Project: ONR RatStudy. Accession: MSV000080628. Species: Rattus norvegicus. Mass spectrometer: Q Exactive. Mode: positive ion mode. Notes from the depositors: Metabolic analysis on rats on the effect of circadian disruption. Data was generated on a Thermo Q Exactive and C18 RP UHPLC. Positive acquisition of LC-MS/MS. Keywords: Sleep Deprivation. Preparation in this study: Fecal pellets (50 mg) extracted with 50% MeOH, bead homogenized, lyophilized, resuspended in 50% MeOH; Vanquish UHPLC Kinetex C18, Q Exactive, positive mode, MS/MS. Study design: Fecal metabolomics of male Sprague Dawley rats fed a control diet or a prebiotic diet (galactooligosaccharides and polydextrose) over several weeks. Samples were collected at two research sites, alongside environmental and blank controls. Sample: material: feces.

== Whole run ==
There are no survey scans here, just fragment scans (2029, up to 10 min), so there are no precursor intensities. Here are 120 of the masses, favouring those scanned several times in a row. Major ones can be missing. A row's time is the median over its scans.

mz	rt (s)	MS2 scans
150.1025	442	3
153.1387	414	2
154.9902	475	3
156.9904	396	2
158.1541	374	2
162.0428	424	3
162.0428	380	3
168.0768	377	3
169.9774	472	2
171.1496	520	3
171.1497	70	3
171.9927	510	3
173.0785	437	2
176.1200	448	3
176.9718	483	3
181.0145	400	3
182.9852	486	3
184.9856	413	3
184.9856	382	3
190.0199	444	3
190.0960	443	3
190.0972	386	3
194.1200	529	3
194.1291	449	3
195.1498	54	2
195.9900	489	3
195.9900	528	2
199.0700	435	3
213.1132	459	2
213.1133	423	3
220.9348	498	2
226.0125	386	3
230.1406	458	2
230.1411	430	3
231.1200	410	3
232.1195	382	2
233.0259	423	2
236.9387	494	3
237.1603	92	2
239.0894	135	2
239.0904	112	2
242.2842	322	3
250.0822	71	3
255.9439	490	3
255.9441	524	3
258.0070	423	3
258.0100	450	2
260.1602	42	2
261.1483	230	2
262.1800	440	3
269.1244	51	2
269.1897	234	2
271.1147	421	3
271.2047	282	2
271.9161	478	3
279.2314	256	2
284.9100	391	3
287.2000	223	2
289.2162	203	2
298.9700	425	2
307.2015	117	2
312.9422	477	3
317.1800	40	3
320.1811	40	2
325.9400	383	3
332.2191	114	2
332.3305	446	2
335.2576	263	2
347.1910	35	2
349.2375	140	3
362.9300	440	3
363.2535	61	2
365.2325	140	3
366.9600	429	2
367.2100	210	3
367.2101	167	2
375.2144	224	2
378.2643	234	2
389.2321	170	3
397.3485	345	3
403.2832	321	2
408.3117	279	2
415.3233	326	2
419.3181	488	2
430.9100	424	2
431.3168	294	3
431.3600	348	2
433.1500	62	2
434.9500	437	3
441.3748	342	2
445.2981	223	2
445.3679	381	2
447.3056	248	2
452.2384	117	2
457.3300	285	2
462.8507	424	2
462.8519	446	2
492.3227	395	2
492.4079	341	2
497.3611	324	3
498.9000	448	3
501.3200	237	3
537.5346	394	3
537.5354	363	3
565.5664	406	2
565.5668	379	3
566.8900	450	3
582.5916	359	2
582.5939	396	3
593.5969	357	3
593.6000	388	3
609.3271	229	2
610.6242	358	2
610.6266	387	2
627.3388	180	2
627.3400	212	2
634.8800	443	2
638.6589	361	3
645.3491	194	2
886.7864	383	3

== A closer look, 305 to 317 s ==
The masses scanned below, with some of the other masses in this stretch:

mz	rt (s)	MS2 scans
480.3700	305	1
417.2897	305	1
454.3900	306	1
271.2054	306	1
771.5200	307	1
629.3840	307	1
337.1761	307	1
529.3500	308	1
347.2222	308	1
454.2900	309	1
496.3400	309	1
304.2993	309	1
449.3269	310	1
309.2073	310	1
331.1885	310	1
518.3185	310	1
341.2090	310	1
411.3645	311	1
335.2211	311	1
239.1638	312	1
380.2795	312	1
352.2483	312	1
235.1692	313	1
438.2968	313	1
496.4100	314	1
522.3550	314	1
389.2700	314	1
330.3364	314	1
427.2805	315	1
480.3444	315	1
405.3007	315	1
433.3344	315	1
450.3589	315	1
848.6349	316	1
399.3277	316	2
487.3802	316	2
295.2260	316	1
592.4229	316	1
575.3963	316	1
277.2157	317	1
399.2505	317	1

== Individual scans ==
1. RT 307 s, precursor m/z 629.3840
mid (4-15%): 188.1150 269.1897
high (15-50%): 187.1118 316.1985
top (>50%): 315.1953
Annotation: Ion formula C40H53O6+; adduct and structure open. Likely class: Prenol lipids.
Assigned peaks: 315.1953 C20H27O3+ | 269.1897 C19H25O+ | 187.1118 C13H15O+

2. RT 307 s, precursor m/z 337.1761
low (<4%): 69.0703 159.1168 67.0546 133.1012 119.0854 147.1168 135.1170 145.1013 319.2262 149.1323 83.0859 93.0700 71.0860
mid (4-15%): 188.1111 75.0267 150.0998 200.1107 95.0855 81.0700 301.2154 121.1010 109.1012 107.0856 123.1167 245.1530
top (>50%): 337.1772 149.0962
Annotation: [M+Na]+ of C20H26O3; a weak lead is 4-Oxoretinoic acid, CC(C=CC1=C(C)C(=O)CCC1(C)C)=CC=CC(C)=CC(=O)O or something close to it. This scan alone may not settle the call.
Possible structures for C20H26O3 [M+Na]+ (probability): 4-Oxoretinoic acid, CC(C=CC1=C(C)C(=O)CCC1(C)C)=CC=CC(C)=CC(=O)O: 0.28 | CC(C)C1=C2C3CC=C(C=O)CC(=O)C3(C)CCC2(C=O)CC1: 0.04 | Momilactone A, C=CC1(C)CCC2C(=CC3OC(=O)C4(C)C(=O)CCC2(C)C34)C1: 0.04 | DACP analog of retinoic acid, CC(=O)C1=C(C=CC(C)=CC=CC(C)=CC(=O)O)C(C)(C)CC1: 0.03 | other: 0.61
Assigned peaks: 337.1772 C20H26NaO3+ (precursor) | 159.1168 C12H15+ loss of C8H11NaO3 | 149.0962 C10H13O+ loss of C10H13NaO2 | 147.1168 C11H15+ loss of C9H11NaO3 | 145.1013 C11H13+ loss of C9H13NaO3 | 135.1170 C10H15+ | 133.1012 C10H13+ | 123.1167 C9H15+ | 121.1010 C9H13+ | 119.0854 C9H11+ | 109.1012 C8H13+ | 107.0856 C8H11+ | 95.0855 C7H11+ | 81.0700 C6H9+ | 69.0703 C5H9+ | 67.0546 C5H7+

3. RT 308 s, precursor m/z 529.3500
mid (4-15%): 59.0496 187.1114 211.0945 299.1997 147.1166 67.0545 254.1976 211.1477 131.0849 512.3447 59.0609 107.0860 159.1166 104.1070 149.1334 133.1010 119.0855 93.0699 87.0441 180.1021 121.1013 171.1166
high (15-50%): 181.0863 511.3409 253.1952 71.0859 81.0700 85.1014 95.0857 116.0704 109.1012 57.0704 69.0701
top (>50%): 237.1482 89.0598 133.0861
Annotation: Likely formula C30H50O6 ([M+Na]+, ion C30H50NaO6+).
Assigned peaks: 511.3409 C30H48NaO5+ loss of H2O | 253.1952 C19H25+ | 237.1482 C14H21O3+ | 211.1477 C16H19+ | 211.0945 C9H16NaO4+ | 187.1114 C13H15O+ | 181.0863 C10H13O3+ | 171.1166 C13H15+ | 159.1166 C12H15+ | 149.1334 C11H17+ | 147.1166 C11H15+ | 133.1010 C10H13+ | 131.0849 C10H11+ | 121.1013 C9H13+ | 119.0855 C9H11+ | 109.1012 C8H13+ | 107.0860 C8H11+ | 95.0857 C7H11+ | 93.0699 C7H9+ | 87.0441 C4H7O2+ | 85.1014 C6H13+ | 81.0700 C6H9+ | 71.0859 C5H11+ | 69.0701 C5H9+ | 67.0545 C5H7+ | 59.0496 C3H7O+ | 57.0704 C4H9+

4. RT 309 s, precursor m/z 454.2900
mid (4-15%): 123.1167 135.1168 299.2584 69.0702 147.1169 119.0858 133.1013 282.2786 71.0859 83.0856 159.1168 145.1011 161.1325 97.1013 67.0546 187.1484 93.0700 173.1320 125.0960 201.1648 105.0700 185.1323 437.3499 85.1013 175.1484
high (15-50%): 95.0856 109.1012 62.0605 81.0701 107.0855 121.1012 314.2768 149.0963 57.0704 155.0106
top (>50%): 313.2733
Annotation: Fragments are those of a lysophosphatidylethanolamine. Mass fits LPE 16:0, C21H44NO7P, as [M+H]+. The spectrum gives chain length, not branching or attachment site.
Assigned peaks: 313.2733 C19H37O3+ loss of C2H8NO4P | 299.2584 C18H35O3+ loss of C3H10NO4P | 282.2786 C18H36NO+ loss of C3H9O6P | 201.1648 C15H21+ | 187.1484 C14H19+ | 185.1323 C14H17+ | 175.1484 C13H19+ | 173.1320 C13H17+ | 161.1325 C12H17+ | 159.1168 C12H15+ | 155.0106 C3H8O5P+ | 149.0963 C10H13O+ | 147.1169 C11H15+ | 145.1011 C11H13+ | 135.1168 C10H15+ | 133.1013 C10H13+ | 125.0960 C8H13O+ | 123.1167 C9H15+ | 121.1012 C9H13+ | 119.0858 C9H11+ | 109.1012 C8H13+ | 107.0855 C8H11+ | 105.0700 C8H9+ | 97.1013 C7H13+ | 95.0856 C7H11+ | 93.0700 C7H9+ | 85.1013 C6H13+ | 83.0856 C6H11+ | 81.0701 C6H9+ | 71.0859 C5H11+ | 69.0702 C5H9+ | 67.0546 C5H7+ | 62.0605 C2H8NO+ | 57.0704 C4H9+

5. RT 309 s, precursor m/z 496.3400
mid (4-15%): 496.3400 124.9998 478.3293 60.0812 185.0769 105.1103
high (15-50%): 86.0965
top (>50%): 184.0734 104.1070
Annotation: lysophosphatidylcholine; LPC 16:0; C24H50NO7P; [M+H]+. Branching and the place of the chain on the backbone are not determined.
Assigned peaks: 496.3400 C24H51NO7P+ (precursor) | 478.3293 C24H49NO6P+ loss of H2O | 184.0734 C5H15NO4P+ | 124.9998 C2H6O4P+ | 104.1070 C5H14NO+ | 86.0965 C5H12N+ | 60.0812 C3H10N+

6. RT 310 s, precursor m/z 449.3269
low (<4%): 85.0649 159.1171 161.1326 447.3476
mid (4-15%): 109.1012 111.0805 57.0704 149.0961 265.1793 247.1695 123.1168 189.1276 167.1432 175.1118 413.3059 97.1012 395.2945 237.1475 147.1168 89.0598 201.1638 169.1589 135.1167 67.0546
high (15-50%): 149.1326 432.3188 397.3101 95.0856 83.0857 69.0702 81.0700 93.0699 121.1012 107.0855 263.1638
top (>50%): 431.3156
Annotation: Ion formula C27H45O5+; adduct and structure open. This ion alone may not settle the call.
Assigned peaks: 431.3156 C27H43O4+ loss of H2O | 413.3059 C27H41O3+ loss of 2 H2O | 395.2945 C27H39O2+ loss of 3 H2O | 265.1793 C16H25O3+ loss of C11H20O2 | 263.1638 C16H23O3+ loss of C11H22O2 | 247.1695 C16H23O2+ | 237.1475 C14H21O3+ | 201.1638 C15H21+ | 189.1276 C13H17O+ | 175.1118 C12H15O+ | 169.1589 C11H21O+ | 167.1432 C11H19O+ | 149.1326 C11H17+ | 149.0961 C10H13O+ | 147.1168 C11H15+ | 135.1167 C10H15+ | 123.1168 C9H15+ | 121.1012 C9H13+ | 111.0805 C7H11O+ | 109.1012 C8H13+ | 107.0855 C8H11+ | 97.1012 C7H13+ | 95.0856 C7H11+ | 93.0699 C7H9+ | 83.0857 C6H11+ | 81.0700 C6H9+ | 69.0702 C5H9+ | 67.0546 C5H7+ | 57.0704 C4H9+

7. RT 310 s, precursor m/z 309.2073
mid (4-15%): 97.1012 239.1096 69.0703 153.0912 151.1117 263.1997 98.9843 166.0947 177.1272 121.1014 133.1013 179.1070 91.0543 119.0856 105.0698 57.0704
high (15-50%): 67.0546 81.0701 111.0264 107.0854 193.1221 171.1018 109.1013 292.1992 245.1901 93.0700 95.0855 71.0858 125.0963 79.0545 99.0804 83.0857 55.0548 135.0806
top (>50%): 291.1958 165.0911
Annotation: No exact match. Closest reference: FA 18:4;O ([M+H]+ 293.2111), shifted by +15.9949 (+O). Likely C18H28O4, observed as [M+H]+. The scaffold is a hypothesis.
Assigned peaks: 291.1958 C18H27O3+ loss of H2O | 245.1901 C17H25O+ loss of CH2O2 + H2O | 193.1221 C12H17O2+ loss of C6H12O2 | 179.1070 C11H15O2+ loss of C7H14O2 | 177.1272 C12H17O+ loss of C6H12O3 | 171.1018 C9H15O3+ loss of C9H14O | 165.0911 C10H13O2+ loss of C8H16O2 | 153.0912 C9H13O2+ loss of C9H16O2 | 151.1117 C10H15O+ loss of C8H14O3 | 135.0806 C9H11O+ loss of C9H18O3 | 133.1013 C10H13+ loss of C8H16O4 | 125.0963 C8H13O+ loss of C10H16O3 | 121.1014 C9H13+ loss of C9H16O4 | 119.0856 C9H11+ loss of C9H18O4 | 109.1013 C8H13+ | 107.0854 C8H11+ | 105.0698 C8H9+ | 99.0804 C6H11O+ | 97.1012 C7H13+ | 95.0855 C7H11+ | 93.0700 C7H9+ | 91.0543 C7H7+ | 83.0857 C6H11+ | 81.0701 C6H9+ | 79.0545 C6H7+ | 69.0703 C5H9+ | 67.0546 C5H7+ | 55.0548 C4H7+

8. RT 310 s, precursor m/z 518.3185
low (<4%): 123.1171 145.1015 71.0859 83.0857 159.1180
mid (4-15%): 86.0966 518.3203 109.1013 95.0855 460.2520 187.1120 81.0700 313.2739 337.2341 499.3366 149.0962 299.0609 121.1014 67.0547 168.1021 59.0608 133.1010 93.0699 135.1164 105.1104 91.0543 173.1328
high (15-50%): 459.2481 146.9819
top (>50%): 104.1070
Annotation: Elutes with scan 5, and together they fit one molecule, C24H50NO7P, as [M+H]+ there and [M+Na]+ here. Level 3: C24H50NO7P | [M+Na]+ | LPC 16:0 or isomer. Belongs to lysophosphatidylcholine.
Assigned peaks: 518.3203 C24H50NNaO7P+ (precursor) | 459.2481 C21H41NaO7P+ loss of C3H9N | 313.2739 C19H37O3+ | 146.9819 C2H5NaO4P+ | 135.1164 C10H15+ | 123.1171 C9H15+ | 121.1014 C9H13+ | 109.1013 C8H13+ | 104.1070 C5H14NO+ | 95.0855 C7H11+ | 93.0699 C7H9+ | 86.0966 C5H12N+ | 83.0857 C6H11+ | 81.0700 C6H9+ | 71.0859 C5H11+ | 67.0547 C5H7+

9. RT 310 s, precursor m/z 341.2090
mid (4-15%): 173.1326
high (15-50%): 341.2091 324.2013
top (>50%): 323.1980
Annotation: Likely formula C20H30O3 ([M+Na]+, ion C20H30NaO3+).
Possible structures for C20H30O3 [M+Na]+ (probability): 12-Hydroxyabietic acid, CC(C)C1=CC2=CCC3C(C)(C(=O)O)CCCC3(C)C2CC1O: 0.06 | (Ent-7alpha)-7-Hydroxy-8(14),15-pimaradien-19-oic acid, C=CC1(C)C=C2C(O)CC3C(C)(C(=O)O)CCCC3(C)C2CC1: 0.06 | other: 0.88
Assigned peaks: 341.2091 C20H30NaO3+ (precursor) | 323.1980 C20H28NaO2+ loss of H2O | 173.1326 C13H17+ loss of C7H13NaO3

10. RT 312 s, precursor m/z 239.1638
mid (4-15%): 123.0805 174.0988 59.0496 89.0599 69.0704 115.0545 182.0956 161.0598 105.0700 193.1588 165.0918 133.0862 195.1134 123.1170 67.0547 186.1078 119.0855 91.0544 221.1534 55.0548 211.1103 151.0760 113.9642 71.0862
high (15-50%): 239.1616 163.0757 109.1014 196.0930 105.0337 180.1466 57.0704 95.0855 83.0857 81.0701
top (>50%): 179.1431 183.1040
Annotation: Ion formula C14H23O3+; adduct and structure open.
Possible structures for C14H22O3 [M+H]+ (probability): methyl 2-(2-methyl-5-oxo-4-pentylcyclopenten-1-yl)acetate, CCCCCC1CC(C)=C(CC(=O)OC)C1=O: 0.14 | methyl 2-methyl-4-oxo-6-pentylcyclohex-2-ene-1-carboxylate, CCCCCC1CC(=O)C=C(C)C1C(=O)OC: 0.12 | CC=CC1(C(=O)OC)C(=O)CCCC1CCC: 0.07 | other: 0.67
Assigned peaks: 239.1616 C14H23O3+ (precursor) | 221.1534 C14H21O2+ loss of H2O | 193.1588 C13H21O+ loss of CH2O2 | 179.1431 C12H19O+ loss of C2H4O2 | 165.0918 C10H13O2+ loss of C4H10O | 151.0760 C9H11O2+ loss of C5H12O | 123.1170 C9H15+ loss of C5H8O3 | 123.0805 C8H11O+ loss of C6H12O2 | 119.0855 C9H11+ loss of C5H12O3 | 115.0545 C9H7+ | 109.1014 C8H13+ loss of C6H10O3 | 105.0700 C8H9+ loss of C6H14O3 | 105.0337 C7H5O+ | 95.0855 C7H11+ loss of C7H12O3 | 91.0544 C7H7+ loss of C7H16O3 | 83.0857 C6H11+ loss of C8H12O3 | 81.0701 C6H9+ loss of C8H14O3 | 71.0862 C5H11+ loss of C9H12O3 | 69.0704 C5H9+ loss of C9H14O3 | 67.0547 C5H7+ loss of C9H16O3 | 59.0496 C3H7O+ loss of C11H16O2 | 57.0704 C4H9+ loss of C10H14O3 | 55.0548 C4H7+ loss of C10H16O3

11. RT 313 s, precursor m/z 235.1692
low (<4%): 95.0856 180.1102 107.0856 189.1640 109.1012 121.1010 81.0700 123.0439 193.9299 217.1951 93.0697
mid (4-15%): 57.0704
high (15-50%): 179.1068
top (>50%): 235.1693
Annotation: Ion formula C15H23O2+; adduct and structure open.
Assigned peaks: 235.1693 C15H23O2+ (precursor) | 189.1640 C14H21+ loss of CH2O2 | 179.1068 C11H15O2+ loss of C4H8 | 121.1010 C9H13+ loss of C6H10O2 | 109.1012 C8H13+ loss of C7H10O2 | 107.0856 C8H11+ loss of C7H12O2 | 95.0856 C7H11+ loss of C8H12O2 | 81.0700 C6H9+ loss of C9H14O2 | 57.0704 C4H9+ loss of C11H14O2

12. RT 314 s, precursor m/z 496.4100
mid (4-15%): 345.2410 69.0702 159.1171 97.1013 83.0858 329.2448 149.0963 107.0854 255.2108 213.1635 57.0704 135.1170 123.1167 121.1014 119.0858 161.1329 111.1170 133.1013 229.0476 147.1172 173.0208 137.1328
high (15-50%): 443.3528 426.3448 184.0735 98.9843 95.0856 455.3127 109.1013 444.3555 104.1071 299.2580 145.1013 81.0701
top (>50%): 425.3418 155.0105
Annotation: Fragments with one fitting formula: 161.1329 C12H17+, 159.1171 C12H15+, 147.1172 C11H15+, 145.1013 C11H13+, 137.1328 C10H17+, 135.1170 C10H15+, 133.1013 C10H13+, 123.1167 C9H15+, 121.1014 C9H13+, 119.0858 C9H11+, 111.1170 C8H15+, 109.1013 C8H13+, 107.0854 C8H11+, 104.1071 C5H14NO+, 97.1013 C7H13+, 95.0856 C7H11+, 83.0858 C6H11+, 81.0701 C6H9+, 69.0702 C5H9+, 57.0704 C4H9+.

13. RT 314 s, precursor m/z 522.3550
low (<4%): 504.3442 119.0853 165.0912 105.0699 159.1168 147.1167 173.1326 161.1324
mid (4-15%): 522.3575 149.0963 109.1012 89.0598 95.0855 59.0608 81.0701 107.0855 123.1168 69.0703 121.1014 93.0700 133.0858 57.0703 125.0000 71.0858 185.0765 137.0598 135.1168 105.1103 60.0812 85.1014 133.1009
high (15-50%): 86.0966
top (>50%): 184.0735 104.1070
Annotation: Lipid: LPC 18:1 (C26H52NO7P, [M+H]+). The chain is known only by its carbons and double bonds.
Assigned peaks: 522.3575 C26H53NO7P+ (precursor) | 184.0735 C5H15NO4P+ | 149.0963 C10H13O+ | 137.0598 C8H9O2+ | 135.1168 C10H15+ | 133.1009 C10H13+ | 125.0000 C2H6O4P+ | 123.1168 C9H15+ | 121.1014 C9H13+ | 109.1012 C8H13+ | 107.0855 C8H11+ | 104.1070 C5H14NO+ | 95.0855 C7H11+ | 93.0700 C7H9+ | 86.0966 C5H12N+ | 85.1014 C6H13+ | 81.0701 C6H9+ | 71.0858 C5H11+ | 69.0703 C5H9+ | 60.0812 C3H10N+ | 57.0703 C4H9+

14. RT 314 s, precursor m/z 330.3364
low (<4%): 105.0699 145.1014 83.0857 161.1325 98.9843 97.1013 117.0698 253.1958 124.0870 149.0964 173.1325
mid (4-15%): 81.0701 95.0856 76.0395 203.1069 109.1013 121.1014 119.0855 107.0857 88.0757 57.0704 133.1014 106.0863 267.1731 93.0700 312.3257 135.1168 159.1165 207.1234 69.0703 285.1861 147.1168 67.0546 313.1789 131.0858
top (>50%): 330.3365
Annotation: Ion formula C20H44NO2+; adduct and structure open.
Assigned peaks: 330.3365 C20H44NO2+ (precursor) | 312.3257 C20H42NO+ loss of H2O | 135.1168 C10H15+ | 121.1014 C9H13+ | 109.1013 C8H13+ | 107.0857 C8H11+ | 97.1013 C7H13+ | 95.0856 C7H11+ | 93.0700 C7H9+ | 83.0857 C6H11+ | 81.0701 C6H9+ | 69.0703 C5H9+ | 67.0546 C5H7+ | 57.0704 C4H9+

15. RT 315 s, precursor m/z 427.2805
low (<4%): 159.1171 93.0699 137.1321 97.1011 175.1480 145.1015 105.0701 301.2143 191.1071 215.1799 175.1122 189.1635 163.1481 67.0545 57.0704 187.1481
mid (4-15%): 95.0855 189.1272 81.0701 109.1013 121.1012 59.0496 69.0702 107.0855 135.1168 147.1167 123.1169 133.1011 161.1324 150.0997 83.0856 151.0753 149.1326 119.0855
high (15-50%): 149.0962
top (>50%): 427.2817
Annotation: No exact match. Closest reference: 3Beta-Hydroxy-23,24-Bisnorchol-5-Enic Acid, CC(C(=O)O)C1CCC2C3CC=C4CC(O)CCC4(C)C3CCC12C ([M+Na]+ 369.2400), shifted by +58.0419 (+C3H6O). Likely C25H40O4, observed as [M+Na]+. The scaffold is a hypothesis.
Assigned peaks: 427.2817 C25H40NaO4+ (precursor) | 215.1799 C16H23+ | 189.1272 C13H17O+ | 187.1481 C14H19+ | 175.1480 C13H19+ | 163.1481 C12H19+ | 161.1324 C12H17+ | 159.1171 C12H15+ | 149.1326 C11H17+ | 149.0962 C10H13O+ | 147.1167 C11H15+ | 145.1015 C11H13+ | 135.1168 C10H15+ | 133.1011 C10H13+ | 123.1169 C9H15+ | 121.1012 C9H13+ | 119.0855 C9H11+ | 109.1013 C8H13+ | 107.0855 C8H11+ | 105.0701 C8H9+ | 97.1011 C7H13+ | 95.0855 C7H11+ | 93.0699 C7H9+ | 83.0856 C6H11+ | 81.0701 C6H9+ | 69.0702 C5H9+ | 67.0545 C5H7+ | 57.0704 C4H9+

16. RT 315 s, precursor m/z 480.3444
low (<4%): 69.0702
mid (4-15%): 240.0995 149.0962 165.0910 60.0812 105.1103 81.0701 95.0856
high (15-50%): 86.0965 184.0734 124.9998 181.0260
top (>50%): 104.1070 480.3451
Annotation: Ion formula C24H51NO6P+; adduct and structure open. Likely class: Glycerophospholipids.
Assigned peaks: 480.3451 C24H51NO6P+ (precursor) | 240.0995 C8H19NO5P+ | 184.0734 C5H15NO4P+ | 181.0260 C5H10O5P+ | 165.0910 C10H13O2+ | 149.0962 C10H13O+ | 124.9998 C2H6O4P+ | 104.1070 C5H14NO+ | 95.0856 C7H11+ | 86.0965 C5H12N+ | 81.0701 C6H9+ | 60.0812 C3H10N+

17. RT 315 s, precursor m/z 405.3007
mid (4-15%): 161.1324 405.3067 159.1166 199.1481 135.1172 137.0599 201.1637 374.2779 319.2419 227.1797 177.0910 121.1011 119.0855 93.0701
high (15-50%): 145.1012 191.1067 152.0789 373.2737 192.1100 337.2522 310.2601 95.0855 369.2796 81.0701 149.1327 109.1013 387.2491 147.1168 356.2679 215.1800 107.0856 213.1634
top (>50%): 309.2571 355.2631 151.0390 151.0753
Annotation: Elutes with scan 15, and together they fit one molecule, C25H40O4, as [M+Na]+ there and [M+H]+ here. Likely methyl (3alpha)-3-hydroxy-12-oxocholan-24-oate, COC(=O)CCC(C)C1CCC2C3CCC4CC(O)CCC4(C)C3CC(=O)C12C or a close isomer (C25H40O4, [M+H]+). Likely class: Steroids and steroid derivatives.
Possible structures for C25H40O4 [M+H]+ (probability): methyl (3alpha)-3-hydroxy-12-oxocholan-24-oate, COC(=O)CCC(C)C1CCC2C3CCC4CC(O)CCC4(C)C3CC(=O)C12C: 0.21 | COC(=O)CCC(C)C1CCC2C3CCC4CCCCC4(C)C3C(O)C(=O)C12C: 0.05 | COC1CCC2(C)C(CCC3C2CC(=O)C2(C)C(C(C)CCC(=O)O)CCC32)C1: 0.05 | other: 0.69
Assigned peaks: 373.2737 C24H37O3+ loss of CH4O | 369.2796 C25H37O2+ loss of 2 H2O | 355.2631 C24H35O2+ | 337.2522 C24H33O+ | 319.2419 C24H31+ | 309.2571 C23H33+ | 227.1797 C17H23+ loss of C8H18O4 | 215.1800 C16H23+ loss of C9H18O4 | 213.1634 C16H21+ loss of C9H20O4 | 201.1637 C15H21+ | 199.1481 C15H19+ | 191.1067 C12H15O2+ | 177.0910 C11H13O2+ | 161.1324 C12H17+ | 159.1166 C12H15+ | 151.0753 C9H11O2+ | 151.0390 C8H7O3+ | 149.1327 C11H17+ | 147.1168 C11H15+ | 145.1012 C11H13+ | 137.0599 C8H9O2+ | 135.1172 C10H15+ | 121.1011 C9H13+ | 119.0855 C9H11+ | 109.1013 C8H13+ | 107.0856 C8H11+ | 95.0855 C7H11+ | 93.0701 C7H9+ | 81.0701 C6H9+

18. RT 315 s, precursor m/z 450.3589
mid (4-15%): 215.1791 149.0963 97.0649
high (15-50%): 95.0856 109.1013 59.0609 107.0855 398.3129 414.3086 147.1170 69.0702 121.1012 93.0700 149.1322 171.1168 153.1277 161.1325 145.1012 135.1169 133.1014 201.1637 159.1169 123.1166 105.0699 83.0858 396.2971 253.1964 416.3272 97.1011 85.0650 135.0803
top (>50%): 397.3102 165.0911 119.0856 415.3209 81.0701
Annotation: Likely formula C27H44O4 ([M+NH4]+, ion C27H48NO4+). Likely class: Steroids and steroid derivatives.
Possible structures for C27H44O4 [M+NH4]+ (probability): Calcitetrol, C=C1C(=CC=C2CCCC3(C)C2CCC3C(C)CCC(O)C(C)(C)O)CC(O)CC1O: 0.41 | 3beta,7alpha-Dihydroxy-5-cholestenoate, CC(CCCC(C)C1CCC2C3C(O)C=C4CC(O)CCC4(C)C3CCC12C)C(=O)O: 0.09 | 1alpha,23S,25-trihydroxycholecalciferol, C=C1C(=CC=C2CCCC3(C)C2CCC3C(C)CC(O)CC(C)(C)O)CC(O)CC1O: 0.05 | 1-alpha-25,26-dihydroxy-vitamin D3, C=C1C(=CC=C2CCCC3(C)C2CCC3C(C)CCCC(C)(O)CO)CC(O)CC1O: 0.04 | other: 0.41
Assigned peaks: 415.3209 C27H43O3+ loss of H2O + NH3 | 397.3102 C27H41O2+ loss of 2 H2O + NH3 | 215.1791 C16H23+ | 201.1637 C15H21+ | 171.1168 C13H15+ | 165.0911 C10H13O2+ | 161.1325 C12H17+ | 159.1169 C12H15+ | 153.1277 C10H17O+ | 149.1322 C11H17+ | 149.0963 C10H13O+ | 147.1170 C11H15+ | 145.1012 C11H13+ | 135.1169 C10H15+ | 135.0803 C9H11O+ | 133.1014 C10H13+ | 123.1166 C9H15+ | 121.1012 C9H13+ | 119.0856 C9H11+ | 109.1013 C8H13+ | 107.0855 C8H11+ | 105.0699 C8H9+ | 97.1011 C7H13+ | 97.0649 C6H9O+ | 95.0856 C7H11+ | 93.0700 C7H9+ | 85.0650 C5H9O+ | 83.0858 C6H11+ | 81.0701 C6H9+ | 69.0702 C5H9+

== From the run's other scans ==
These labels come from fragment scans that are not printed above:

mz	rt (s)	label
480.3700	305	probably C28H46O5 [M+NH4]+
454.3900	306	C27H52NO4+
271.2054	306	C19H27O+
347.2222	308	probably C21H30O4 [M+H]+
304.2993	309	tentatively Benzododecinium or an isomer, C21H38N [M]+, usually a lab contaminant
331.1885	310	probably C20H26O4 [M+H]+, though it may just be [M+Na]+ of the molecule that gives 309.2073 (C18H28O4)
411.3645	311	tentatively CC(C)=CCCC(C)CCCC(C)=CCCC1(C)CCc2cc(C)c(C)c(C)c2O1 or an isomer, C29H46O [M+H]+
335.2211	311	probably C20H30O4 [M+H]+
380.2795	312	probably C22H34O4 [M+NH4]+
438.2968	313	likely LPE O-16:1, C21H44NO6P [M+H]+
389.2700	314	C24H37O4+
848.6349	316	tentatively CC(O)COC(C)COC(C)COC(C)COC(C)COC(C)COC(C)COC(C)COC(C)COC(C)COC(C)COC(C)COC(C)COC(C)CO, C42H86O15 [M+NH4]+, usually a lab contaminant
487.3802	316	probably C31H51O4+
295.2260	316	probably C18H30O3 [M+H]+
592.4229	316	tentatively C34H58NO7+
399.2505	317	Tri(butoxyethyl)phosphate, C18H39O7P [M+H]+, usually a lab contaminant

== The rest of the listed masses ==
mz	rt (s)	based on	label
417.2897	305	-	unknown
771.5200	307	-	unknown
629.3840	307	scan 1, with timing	probably [2M+H]+ of the molecule that gives 337.1761 (tentatively 4-Oxoretinoic acid or an isomer)
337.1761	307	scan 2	tentatively 4-Oxoretinoic acid or an isomer, C20H26O3 [M+Na]+
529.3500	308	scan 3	probably C30H50O6 [M+Na]+
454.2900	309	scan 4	LPE 16:0, C21H44NO7P [M+H]+
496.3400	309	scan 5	LPC 16:0, C24H50NO7P [M+H]+
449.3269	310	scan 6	probably C27H45O5+
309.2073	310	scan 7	probably C18H28O4 [M+H]+
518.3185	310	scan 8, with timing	probably [M+Na]+ of the molecule that gives 496.3400 (LPC 16:0)
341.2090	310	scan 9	probably C20H30O3 [M+Na]+
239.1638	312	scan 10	C14H23O3+
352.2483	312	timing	probably [M+NH4]+ of the molecule that gives 335.2211 (C20H30O4)
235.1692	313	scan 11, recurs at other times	C15H23O2+ (perhaps background, or a peak's tail)
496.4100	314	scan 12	unknown
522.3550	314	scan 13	LPC 18:1, C26H52NO7P [M+H]+
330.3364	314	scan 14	C20H44NO2+
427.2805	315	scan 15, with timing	probably [M+Na]+ of the molecule that gives 405.3007 (C25H40O4)
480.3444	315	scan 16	C24H51NO6P+
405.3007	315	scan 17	likely methyl (3alpha)-3-hydroxy-12-oxocholan-24-oate or an isomer, C25H40O4 [M+H]+
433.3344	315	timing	probably [M+H]+ of the molecule that gives 450.3589 (C27H44O4)
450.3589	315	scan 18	probably C27H44O4 [M+NH4]+
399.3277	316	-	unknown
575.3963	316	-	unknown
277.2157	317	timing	probably [M+H-H2O]+ of the molecule that gives 295.2260 (C18H30O3)

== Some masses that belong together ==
- At 307 s, 2 masses probably come from one molecule, tentatively 4-Oxoretinoic acid or an isomer (C20H26O3): 337.1761 [M+Na]+ and 629.3840 [2M+H]+.
- At 309 s, 2 masses probably come from one molecule, LPC 16:0 (C24H50NO7P): 496.3400 [M+H]+ and 518.3185 [M+Na]+.
- At 311 s, 2 masses probably come from one molecule, C20H30O4: 335.2211 [M+H]+ and 352.2483 [M+NH4]+.
- At 315 s, 2 masses probably come from one molecule, likely methyl (3alpha)-3-hydroxy-12-oxocholan-24-oate or an isomer (C25H40O4): 405.3007 [M+H]+ and 427.2805 [M+Na]+.
- At 315 s, 2 masses probably come from one molecule, C27H44O4: 450.3589 [M+NH4]+ and 433.3344 [M+H]+.
- At 316 s, 2 masses probably come from one molecule, C18H30O3: 295.2260 [M+H]+ and 277.2157 [M+H-H2O]+.